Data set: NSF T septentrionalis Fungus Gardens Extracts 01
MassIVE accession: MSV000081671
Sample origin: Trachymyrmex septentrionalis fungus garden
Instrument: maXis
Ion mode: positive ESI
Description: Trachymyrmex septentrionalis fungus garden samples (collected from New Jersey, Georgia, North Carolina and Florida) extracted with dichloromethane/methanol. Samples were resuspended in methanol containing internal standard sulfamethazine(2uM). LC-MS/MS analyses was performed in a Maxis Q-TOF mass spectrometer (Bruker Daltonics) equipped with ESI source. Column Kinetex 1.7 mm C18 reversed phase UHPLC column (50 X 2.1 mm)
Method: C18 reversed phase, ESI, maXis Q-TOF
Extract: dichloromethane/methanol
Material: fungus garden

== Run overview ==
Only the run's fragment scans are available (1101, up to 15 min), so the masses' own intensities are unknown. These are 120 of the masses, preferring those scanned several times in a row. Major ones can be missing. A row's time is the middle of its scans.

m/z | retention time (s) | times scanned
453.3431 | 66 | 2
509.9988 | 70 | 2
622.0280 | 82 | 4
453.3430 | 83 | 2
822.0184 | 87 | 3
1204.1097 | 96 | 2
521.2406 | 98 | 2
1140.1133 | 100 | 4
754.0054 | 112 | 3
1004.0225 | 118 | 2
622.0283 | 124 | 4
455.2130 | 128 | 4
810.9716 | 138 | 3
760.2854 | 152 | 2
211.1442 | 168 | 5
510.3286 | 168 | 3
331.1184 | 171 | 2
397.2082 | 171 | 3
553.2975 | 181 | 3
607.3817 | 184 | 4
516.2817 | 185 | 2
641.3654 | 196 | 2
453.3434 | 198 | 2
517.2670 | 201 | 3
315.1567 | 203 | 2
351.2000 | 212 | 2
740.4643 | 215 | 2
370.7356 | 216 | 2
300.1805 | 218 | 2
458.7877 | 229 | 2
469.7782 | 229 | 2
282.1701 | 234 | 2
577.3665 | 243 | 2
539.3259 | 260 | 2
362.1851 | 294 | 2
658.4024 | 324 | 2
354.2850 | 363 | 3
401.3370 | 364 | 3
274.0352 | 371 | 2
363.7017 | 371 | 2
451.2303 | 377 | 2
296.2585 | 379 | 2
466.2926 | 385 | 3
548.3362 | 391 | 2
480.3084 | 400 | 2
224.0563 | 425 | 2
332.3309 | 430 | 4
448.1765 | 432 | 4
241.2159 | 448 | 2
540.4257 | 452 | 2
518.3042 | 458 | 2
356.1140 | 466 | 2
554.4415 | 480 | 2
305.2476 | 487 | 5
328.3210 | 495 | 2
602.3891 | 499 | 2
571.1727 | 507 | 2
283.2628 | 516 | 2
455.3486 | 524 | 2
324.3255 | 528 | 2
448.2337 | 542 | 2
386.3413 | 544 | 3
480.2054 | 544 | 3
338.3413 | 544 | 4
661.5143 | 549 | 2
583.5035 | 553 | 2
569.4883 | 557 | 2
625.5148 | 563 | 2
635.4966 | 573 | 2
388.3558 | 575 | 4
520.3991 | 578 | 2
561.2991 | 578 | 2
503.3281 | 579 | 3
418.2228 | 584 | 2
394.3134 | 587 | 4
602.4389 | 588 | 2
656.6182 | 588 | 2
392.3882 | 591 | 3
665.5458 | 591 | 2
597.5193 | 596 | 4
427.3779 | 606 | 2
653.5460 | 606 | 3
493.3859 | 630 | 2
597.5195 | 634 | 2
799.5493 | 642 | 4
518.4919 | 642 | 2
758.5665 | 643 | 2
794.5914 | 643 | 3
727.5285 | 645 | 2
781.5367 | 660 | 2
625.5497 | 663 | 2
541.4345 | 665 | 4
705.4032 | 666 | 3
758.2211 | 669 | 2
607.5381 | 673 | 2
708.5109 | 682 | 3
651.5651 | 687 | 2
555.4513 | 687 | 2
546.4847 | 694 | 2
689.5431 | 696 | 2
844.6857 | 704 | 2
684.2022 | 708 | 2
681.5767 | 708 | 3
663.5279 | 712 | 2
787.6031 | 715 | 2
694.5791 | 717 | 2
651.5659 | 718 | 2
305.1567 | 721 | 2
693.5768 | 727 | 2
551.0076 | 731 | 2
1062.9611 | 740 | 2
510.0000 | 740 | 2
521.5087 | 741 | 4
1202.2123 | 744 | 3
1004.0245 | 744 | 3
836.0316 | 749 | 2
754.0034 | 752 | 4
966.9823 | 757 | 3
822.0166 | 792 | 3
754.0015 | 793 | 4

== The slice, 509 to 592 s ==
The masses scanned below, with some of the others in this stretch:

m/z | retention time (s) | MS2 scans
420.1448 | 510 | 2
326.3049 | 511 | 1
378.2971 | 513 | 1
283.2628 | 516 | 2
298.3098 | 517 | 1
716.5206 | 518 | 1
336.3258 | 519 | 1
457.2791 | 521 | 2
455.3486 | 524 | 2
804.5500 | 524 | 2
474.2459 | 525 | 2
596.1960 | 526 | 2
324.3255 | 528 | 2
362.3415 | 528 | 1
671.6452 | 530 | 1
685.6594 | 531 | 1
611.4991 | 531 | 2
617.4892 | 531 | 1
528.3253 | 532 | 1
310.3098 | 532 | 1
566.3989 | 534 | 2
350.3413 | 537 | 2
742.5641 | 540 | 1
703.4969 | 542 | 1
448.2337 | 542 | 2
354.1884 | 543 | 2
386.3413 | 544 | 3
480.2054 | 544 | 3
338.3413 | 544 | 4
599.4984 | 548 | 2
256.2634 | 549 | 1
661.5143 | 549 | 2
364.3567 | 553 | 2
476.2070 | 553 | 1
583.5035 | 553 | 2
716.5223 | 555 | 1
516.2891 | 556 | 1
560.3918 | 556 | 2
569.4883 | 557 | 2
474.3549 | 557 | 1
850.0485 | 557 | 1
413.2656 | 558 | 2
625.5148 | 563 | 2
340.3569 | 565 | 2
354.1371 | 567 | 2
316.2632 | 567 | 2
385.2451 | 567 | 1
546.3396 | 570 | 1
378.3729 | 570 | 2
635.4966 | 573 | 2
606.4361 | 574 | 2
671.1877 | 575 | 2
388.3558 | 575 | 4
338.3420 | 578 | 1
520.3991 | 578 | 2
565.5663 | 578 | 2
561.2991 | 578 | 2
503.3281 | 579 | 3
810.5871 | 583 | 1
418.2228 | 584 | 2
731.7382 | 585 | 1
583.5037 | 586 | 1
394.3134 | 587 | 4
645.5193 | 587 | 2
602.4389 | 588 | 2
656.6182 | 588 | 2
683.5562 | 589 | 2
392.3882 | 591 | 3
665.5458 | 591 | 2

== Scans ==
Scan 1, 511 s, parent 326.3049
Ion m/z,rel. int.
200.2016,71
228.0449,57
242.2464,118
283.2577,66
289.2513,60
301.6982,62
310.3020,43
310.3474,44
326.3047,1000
The ion is C20H40NO2+.

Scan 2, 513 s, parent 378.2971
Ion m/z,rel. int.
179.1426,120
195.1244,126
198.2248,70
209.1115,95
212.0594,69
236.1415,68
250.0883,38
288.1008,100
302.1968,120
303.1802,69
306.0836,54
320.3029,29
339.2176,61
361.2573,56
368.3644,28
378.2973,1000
Ion formula probably C21H41NNaO3+. This ion alone may not settle the call.

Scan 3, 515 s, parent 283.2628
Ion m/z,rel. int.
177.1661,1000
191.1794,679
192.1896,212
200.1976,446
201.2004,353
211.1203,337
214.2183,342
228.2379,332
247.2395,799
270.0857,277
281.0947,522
Ion formula probably C18H35O2+. A better scan would help confirm this. Some main peaks are unassigned, so the spectrum may be mixed.

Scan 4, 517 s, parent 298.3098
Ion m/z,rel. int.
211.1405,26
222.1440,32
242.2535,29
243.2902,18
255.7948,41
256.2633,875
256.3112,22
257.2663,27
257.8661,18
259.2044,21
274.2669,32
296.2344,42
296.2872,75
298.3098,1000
The ion is C19H40NO+. A better scan would help confirm this. Confidence 0.93.
Chance of each structure for C19H39NO [M+H]+: Hexadecanoic acid propylamide, CCCCCCCCCCCCCCCC(=O)NCCC 0.14; Palmitoylisopropylamide, CCCCCCCCCCCCCCCC(=O)NC(C)C 0.05; other 0.81
Peaks: 256.2633 = C16H34NO+ loss of C3H6; 298.3098 = C19H40NO+ precursor

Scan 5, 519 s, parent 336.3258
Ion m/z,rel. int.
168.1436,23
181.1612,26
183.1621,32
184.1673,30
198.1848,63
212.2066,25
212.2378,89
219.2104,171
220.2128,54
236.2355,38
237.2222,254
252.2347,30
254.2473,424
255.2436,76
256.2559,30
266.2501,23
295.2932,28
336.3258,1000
The ion is C22H42NO+. A better scan would help confirm this. Confidence 0.91.
Peaks: 198.1848 = C12H24NO+ loss of C10H18; 212.2378 = C14H30N+ loss of C8H12O; 219.2104 = C16H27+ loss of C6H15NO; 237.2222 = C16H29O+ loss of C6H13N; 254.2473 = C16H32NO+ loss of C6H10; 336.3258 = C22H42NO+ precursor

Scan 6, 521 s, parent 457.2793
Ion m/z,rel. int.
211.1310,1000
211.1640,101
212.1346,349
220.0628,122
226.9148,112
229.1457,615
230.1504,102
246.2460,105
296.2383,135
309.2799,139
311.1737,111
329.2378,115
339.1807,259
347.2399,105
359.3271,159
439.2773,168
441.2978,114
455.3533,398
Ion formula probably C24H41O8+. A better scan would help confirm this.

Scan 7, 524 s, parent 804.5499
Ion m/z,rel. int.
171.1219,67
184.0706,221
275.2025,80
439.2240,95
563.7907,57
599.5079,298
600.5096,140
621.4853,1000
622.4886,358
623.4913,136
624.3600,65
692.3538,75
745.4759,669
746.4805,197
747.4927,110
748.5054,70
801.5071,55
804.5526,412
A weak lead: PC 36:4, C44H80NO8P, [M+Na]+. Confidence 0.53.
Peaks: 599.5079 = C42H65NO+•; 624.3600 = C31H56NNaO8P+ loss of C13H24; 745.4759 = C41H71NaO8P+ loss of C3H9N; 747.4927 = C41H73NaO8P+ loss of C3H7N; 804.5526 = C44H80NNaO8P+ precursor

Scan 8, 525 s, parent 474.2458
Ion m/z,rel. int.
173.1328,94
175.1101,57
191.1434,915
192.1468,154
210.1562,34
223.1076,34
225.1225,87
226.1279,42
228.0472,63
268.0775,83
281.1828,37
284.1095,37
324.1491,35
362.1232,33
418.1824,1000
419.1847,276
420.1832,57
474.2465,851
Mass differences fit C4H8 to 418.1824. No confident formula. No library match.

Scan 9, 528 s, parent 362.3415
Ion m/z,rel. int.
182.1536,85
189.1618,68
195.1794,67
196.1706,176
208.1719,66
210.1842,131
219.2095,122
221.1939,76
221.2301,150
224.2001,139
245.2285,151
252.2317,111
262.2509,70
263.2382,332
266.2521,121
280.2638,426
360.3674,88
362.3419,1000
The ion is C24H44NO+. A better scan would help confirm this.

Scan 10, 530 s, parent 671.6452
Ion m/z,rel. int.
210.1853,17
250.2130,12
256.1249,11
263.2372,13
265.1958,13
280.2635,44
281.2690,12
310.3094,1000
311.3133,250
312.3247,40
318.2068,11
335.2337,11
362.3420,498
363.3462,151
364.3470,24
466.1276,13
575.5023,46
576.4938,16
Ion formula probably C44H83N2O2+. This ion alone may not settle the call. Confidence 0.62.
Peaks: 280.2635 = C18H34NO+; 310.3094 = C20H40NO+; 312.3247 = C20H42NO+; 362.3420 = C24H44NO+

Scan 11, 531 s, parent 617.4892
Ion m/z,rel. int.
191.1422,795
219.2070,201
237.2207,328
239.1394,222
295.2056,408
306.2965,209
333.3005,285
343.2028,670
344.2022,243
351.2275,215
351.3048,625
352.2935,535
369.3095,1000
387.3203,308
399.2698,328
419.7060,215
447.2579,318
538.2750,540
Ion formula probably C37H65N2O5+.

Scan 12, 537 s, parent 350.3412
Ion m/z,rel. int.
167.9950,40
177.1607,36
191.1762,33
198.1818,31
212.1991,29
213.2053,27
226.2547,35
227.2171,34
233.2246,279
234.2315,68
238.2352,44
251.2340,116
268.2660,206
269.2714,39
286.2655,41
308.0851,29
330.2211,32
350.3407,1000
Ion formula probably C23H44NO+. A better scan would help confirm this.

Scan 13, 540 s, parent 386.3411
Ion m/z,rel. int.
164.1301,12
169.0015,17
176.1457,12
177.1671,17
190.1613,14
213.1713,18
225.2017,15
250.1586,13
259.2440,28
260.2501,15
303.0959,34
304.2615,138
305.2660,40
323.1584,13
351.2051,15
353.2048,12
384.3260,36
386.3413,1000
Ion formula probably C26H44NO+. A better scan would help confirm this.

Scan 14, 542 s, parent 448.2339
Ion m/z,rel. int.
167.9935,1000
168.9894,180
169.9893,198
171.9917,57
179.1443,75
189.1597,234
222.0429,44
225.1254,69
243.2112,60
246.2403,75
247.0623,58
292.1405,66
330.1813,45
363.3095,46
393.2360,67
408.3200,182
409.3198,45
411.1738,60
C25H38NO2S2+; most likely C25H37NO2S2 as [M+H]+. No structure assigned. A better scan would help confirm this. Confidence 0.73.
Chance of each structure for C25H37NO2S2 [M+H]+: CCCCCCC(O)CC=CCCCCCCCC(=O)Sc1nc2ccccc2s1 (in silico) 0.14; other 0.86
Peaks: 167.9935 = C7H6NS2+; 243.2112 = C18H27+; 292.1405 = C13H26NO2S2+ loss of C12H12

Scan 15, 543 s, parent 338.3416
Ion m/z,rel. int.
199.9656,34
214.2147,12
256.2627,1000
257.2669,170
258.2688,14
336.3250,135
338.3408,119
[M+H]+ of C22H43NO; probably N-cyclohexylhexadecanamide, CCCCCCCCCCCCCCCC(=O)NC1CCCCC1 or a near isomer. Confidence 0.73. Likely class: Fatty Acyls.
Peaks: 256.2627 = C16H34NO+ loss of C6H10; 338.3408 = C22H44NO+ precursor

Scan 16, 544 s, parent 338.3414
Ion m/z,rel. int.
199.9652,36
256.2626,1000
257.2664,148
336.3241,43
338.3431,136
C22H44NO+; most likely C22H43NO as [M+H]+. No structure assigned. Confidence 0.99.
Chance of each structure for C22H43NO [M+H]+: N-cyclohexylhexadecanamide, CCCCCCCCCCCCCCCC(=O)NC1CCCCC1 0.59; other 0.41
Peaks: 256.2626 = C16H34NO+ loss of C6H10; 338.3431 = C22H44NO+ precursor

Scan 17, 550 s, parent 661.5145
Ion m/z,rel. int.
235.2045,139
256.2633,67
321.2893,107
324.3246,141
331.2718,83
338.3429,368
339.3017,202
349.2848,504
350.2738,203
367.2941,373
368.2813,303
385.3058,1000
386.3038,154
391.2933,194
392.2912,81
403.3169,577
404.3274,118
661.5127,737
Ranked ion formulas (unconfirmed): C39H69N2O6+ 0.46. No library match.

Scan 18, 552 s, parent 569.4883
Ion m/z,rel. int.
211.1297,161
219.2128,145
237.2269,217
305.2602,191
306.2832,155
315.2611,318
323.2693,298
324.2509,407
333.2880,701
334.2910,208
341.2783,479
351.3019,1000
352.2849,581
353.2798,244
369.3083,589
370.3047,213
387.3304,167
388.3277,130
Ion formula probably C33H65N2O5+. Confidence 0.61.
Chance of each structure for C33H64N2O5 [M+H]+: 5-amino-2-(8-dodecanoyloxyhexadecanoylamino)pentanoic acid, CCCCCCCCCCCC(=O)OC(CCCCCCCC)CCCCCCC(=O)NC(CCCN)C(=O)O 0.20; CCCCCCCCCCCCCC(=O)OC(CCCCCC)CCCCCCC(=O)NC(CCCN)C(=O)O 0.10; other 0.70
Peaks: 211.1297 = C7H19N2O5+; 323.2693 = C19H35N2O2+; 341.2783 = C19H37N2O3+; 351.3019 = C21H39N2O2+; 352.2849 = C21H38NO3+; 353.2798 = C20H37N2O3+

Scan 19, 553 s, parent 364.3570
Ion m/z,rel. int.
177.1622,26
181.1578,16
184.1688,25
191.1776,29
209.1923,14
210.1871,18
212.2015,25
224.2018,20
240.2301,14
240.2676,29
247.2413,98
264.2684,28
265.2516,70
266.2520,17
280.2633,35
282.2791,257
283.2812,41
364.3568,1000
A weak lead: FA 18:1 amide of cyclohexylamine, C24H45NO, [M+H]+. Confidence 0.50.
Peaks: 181.1578 = C12H21O+ loss of C12H25N; 184.1688 = C11H22NO+ loss of C13H24; 212.2015 = C13H26NO+ loss of C11H20; 224.2018 = C14H26NO+ loss of C10H20; 240.2676 = C16H34N+ loss of C8H12O; 247.2413 = C18H31+ loss of C6H15NO; 264.2684 = C18H34N+ loss of C6H12O; 265.2516 = C18H33O+ loss of C6H13N; 280.2633 = C18H34NO+ loss of C6H12; 282.2791 = C18H36NO+ loss of C6H10; 364.3568 = C24H46NO+ precursor

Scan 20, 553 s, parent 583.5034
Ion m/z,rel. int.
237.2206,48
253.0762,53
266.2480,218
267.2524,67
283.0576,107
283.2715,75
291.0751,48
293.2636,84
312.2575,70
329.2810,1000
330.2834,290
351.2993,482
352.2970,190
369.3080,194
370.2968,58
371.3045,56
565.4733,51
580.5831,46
Ion formula probably C34H67N2O5+. Confidence 0.57.
Chance of each structure for C34H66N2O5 [M+H]+: 5-amino-2-(8-tridecanoyloxyhexadecanoylamino)pentanoic acid, CCCCCCCCCCCCC(=O)OC(CCCCCCCC)CCCCCCC(=O)NC(CCCN)C(=O)O 0.13; other 0.87
Peaks: 237.2206 = C16H29O+; 266.2480 = C17H32NO+; 329.2810 = C18H37N2O3+; 351.2993 = C21H39N2O2+

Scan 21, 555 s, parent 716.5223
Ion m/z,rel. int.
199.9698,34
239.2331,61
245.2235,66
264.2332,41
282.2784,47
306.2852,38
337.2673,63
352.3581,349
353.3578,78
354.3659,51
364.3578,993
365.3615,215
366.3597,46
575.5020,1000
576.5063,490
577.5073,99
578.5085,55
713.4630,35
[M+H]+ of PE 34:2, C39H74NO8P (rule-based lipid annotation). Sum composition; the individual chains are not resolved.
Peaks: 264.2332 = C17H30NO+; 282.2784 = C18H36NO+; 352.3581 = C23H46NO+; 364.3578 = C24H46NO+; 575.5020 = C37H67O4+ loss of C2H8NO4P

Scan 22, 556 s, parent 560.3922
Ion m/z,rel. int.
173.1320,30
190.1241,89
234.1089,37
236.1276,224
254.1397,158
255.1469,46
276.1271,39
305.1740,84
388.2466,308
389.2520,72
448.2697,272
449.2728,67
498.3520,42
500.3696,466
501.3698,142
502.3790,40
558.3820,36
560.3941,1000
C31H55NNaO6+; most likely C31H55NO6 as [M+Na]+. No structure assigned. Confidence 0.81.
Peaks: 173.1320 = C13H17+; 234.1089 = C11H17NNaO3+; 236.1276 = C13H18NO3+; 254.1397 = C13H20NO4+; 305.1740 = C18H25O4+; 388.2466 = C21H35NNaO4+ loss of C10H20O2; 500.3696 = C29H51NNaO4+ loss of C2H4O2; 560.3941 = C31H55NNaO6+ precursor

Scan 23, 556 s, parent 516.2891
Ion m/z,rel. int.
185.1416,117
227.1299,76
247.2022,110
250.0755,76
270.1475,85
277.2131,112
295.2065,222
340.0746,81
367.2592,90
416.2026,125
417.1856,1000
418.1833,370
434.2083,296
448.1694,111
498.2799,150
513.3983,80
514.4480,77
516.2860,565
Mass differences fit H2O to 498.2799. Ranked ion formulas (unconfirmed): C24H42N3O9+ 0.09. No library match.

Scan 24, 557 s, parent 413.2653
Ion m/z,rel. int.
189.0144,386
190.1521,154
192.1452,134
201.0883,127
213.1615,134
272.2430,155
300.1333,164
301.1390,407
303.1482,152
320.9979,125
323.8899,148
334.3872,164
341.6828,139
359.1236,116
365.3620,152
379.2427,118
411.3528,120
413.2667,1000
Ion formula probably C24H38NaO4+.

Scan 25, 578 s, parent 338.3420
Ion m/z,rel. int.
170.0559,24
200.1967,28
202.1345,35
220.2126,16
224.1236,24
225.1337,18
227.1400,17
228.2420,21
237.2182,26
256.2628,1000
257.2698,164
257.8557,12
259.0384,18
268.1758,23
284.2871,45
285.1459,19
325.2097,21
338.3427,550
C22H44NO+; most likely C22H43NO as [M+H]+. No structure assigned. Confidence 0.92.
Chance of each structure for C22H43NO [M+H]+: N-cyclohexylhexadecanamide, CCCCCCCCCCCCCCCC(=O)NC1CCCCC1 0.34; other 0.66
Peaks: 256.2628 = C16H34NO+ loss of C6H10; 338.3427 = C22H44NO+ precursor

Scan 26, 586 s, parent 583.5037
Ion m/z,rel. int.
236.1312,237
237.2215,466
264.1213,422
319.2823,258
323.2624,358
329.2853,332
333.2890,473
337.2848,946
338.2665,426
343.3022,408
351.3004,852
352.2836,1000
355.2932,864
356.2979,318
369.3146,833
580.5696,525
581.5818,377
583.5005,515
Ion formula probably C34H67N2O5+.

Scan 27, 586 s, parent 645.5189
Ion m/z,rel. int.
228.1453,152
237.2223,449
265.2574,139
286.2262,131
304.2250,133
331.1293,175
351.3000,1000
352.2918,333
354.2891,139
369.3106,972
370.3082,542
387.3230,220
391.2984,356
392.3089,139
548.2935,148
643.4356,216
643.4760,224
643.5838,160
Ion formula probably C39H69N2O5+.

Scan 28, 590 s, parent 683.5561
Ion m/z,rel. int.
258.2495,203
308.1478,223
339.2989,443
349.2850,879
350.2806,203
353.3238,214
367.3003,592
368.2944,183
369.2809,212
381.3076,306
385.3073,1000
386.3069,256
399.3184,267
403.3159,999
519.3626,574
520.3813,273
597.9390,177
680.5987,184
Ion formula probably C39H75N2O7+. This ion alone may not settle the call. Confidence 0.72.
Peaks: 308.1478 = C16H22NO5+; 339.2989 = C20H39N2O2+; 349.2850 = C21H37N2O2+; 350.2806 = C22H38O3+•; 367.3003 = C26H39O+; 368.2944 = C25H38NO+; 385.3073 = C21H41N2O4+; 403.3159 = C21H43N2O5+

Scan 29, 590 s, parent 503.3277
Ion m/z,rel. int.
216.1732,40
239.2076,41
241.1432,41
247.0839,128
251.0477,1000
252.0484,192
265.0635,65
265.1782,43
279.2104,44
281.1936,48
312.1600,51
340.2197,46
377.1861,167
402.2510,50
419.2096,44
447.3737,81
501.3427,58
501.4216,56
Ion formula probably C30H48O4P+. Confidence 0.57.
Peaks: 279.2104 = C21H27+; 377.1861 = C21H30O4P+ loss of C9H18

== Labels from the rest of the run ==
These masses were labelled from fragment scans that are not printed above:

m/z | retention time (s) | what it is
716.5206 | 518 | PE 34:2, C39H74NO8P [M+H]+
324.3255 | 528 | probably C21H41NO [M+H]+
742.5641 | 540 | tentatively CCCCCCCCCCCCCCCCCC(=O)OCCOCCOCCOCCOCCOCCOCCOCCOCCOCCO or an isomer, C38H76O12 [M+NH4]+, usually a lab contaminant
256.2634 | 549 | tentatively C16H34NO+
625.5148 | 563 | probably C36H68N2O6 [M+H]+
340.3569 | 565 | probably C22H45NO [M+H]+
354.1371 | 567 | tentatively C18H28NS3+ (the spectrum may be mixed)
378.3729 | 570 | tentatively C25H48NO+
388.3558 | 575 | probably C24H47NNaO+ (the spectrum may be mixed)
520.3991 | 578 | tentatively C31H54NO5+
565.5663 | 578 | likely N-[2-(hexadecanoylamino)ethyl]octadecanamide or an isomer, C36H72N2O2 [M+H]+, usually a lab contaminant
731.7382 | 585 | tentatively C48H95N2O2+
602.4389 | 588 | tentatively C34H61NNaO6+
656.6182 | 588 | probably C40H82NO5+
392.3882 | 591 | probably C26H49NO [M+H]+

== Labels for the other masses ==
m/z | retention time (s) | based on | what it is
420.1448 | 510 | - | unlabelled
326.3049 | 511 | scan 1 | probably C20H40NO2+
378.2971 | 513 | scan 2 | tentatively C21H41NNaO3+
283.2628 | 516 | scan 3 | tentatively C18H35O2+ (the spectrum may be mixed)
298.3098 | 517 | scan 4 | probably C19H40NO+
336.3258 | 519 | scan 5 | probably C22H42NO+
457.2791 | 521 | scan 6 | tentatively C24H41O8+
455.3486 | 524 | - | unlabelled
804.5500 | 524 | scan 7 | tentatively PC 36:4, C44H80NO8P [M+Na]+
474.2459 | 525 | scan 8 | unlabelled
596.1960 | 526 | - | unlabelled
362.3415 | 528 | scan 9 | probably C24H44NO+
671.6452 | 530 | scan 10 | tentatively C44H83N2O2+
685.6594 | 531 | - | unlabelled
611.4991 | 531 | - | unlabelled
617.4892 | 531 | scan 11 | tentatively C37H65N2O5+
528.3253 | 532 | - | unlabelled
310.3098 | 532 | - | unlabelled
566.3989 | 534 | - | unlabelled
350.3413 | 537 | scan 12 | tentatively C23H44NO+
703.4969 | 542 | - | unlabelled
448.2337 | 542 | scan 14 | probably C25H37NO2S2 [M+H]+
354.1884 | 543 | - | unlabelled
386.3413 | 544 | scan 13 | tentatively C26H44NO+
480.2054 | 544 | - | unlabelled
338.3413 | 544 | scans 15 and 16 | likely N-cyclohexylhexadecanamide or an isomer, C22H43NO [M+H]+, usually a lab contaminant
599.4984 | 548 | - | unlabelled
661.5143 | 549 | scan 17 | unlabelled
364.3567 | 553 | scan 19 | tentatively FA 18:1 amide of cyclohexylamine, C24H45NO [M+H]+, usually a lab contaminant
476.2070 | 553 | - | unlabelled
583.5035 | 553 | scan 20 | tentatively C34H67N2O5+
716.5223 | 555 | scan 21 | PE 34:2, C39H74NO8P [M+H]+
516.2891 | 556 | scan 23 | unlabelled
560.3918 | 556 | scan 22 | probably C31H55NO6 [M+Na]+
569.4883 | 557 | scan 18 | tentatively C33H65N2O5+
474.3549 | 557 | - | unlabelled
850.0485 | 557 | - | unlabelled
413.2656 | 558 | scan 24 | tentatively C24H38NaO4+
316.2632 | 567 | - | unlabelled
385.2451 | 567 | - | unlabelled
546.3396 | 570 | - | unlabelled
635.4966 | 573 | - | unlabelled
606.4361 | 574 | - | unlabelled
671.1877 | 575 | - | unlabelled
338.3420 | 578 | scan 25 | probably C22H43NO [M+H]+
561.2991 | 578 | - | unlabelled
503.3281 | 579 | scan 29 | tentatively C30H48O4P+
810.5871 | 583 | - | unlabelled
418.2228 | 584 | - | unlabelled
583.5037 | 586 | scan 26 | tentatively C34H67N2O5+
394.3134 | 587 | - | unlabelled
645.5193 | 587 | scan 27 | tentatively C39H69N2O5+
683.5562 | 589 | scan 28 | tentatively C39H75N2O7+
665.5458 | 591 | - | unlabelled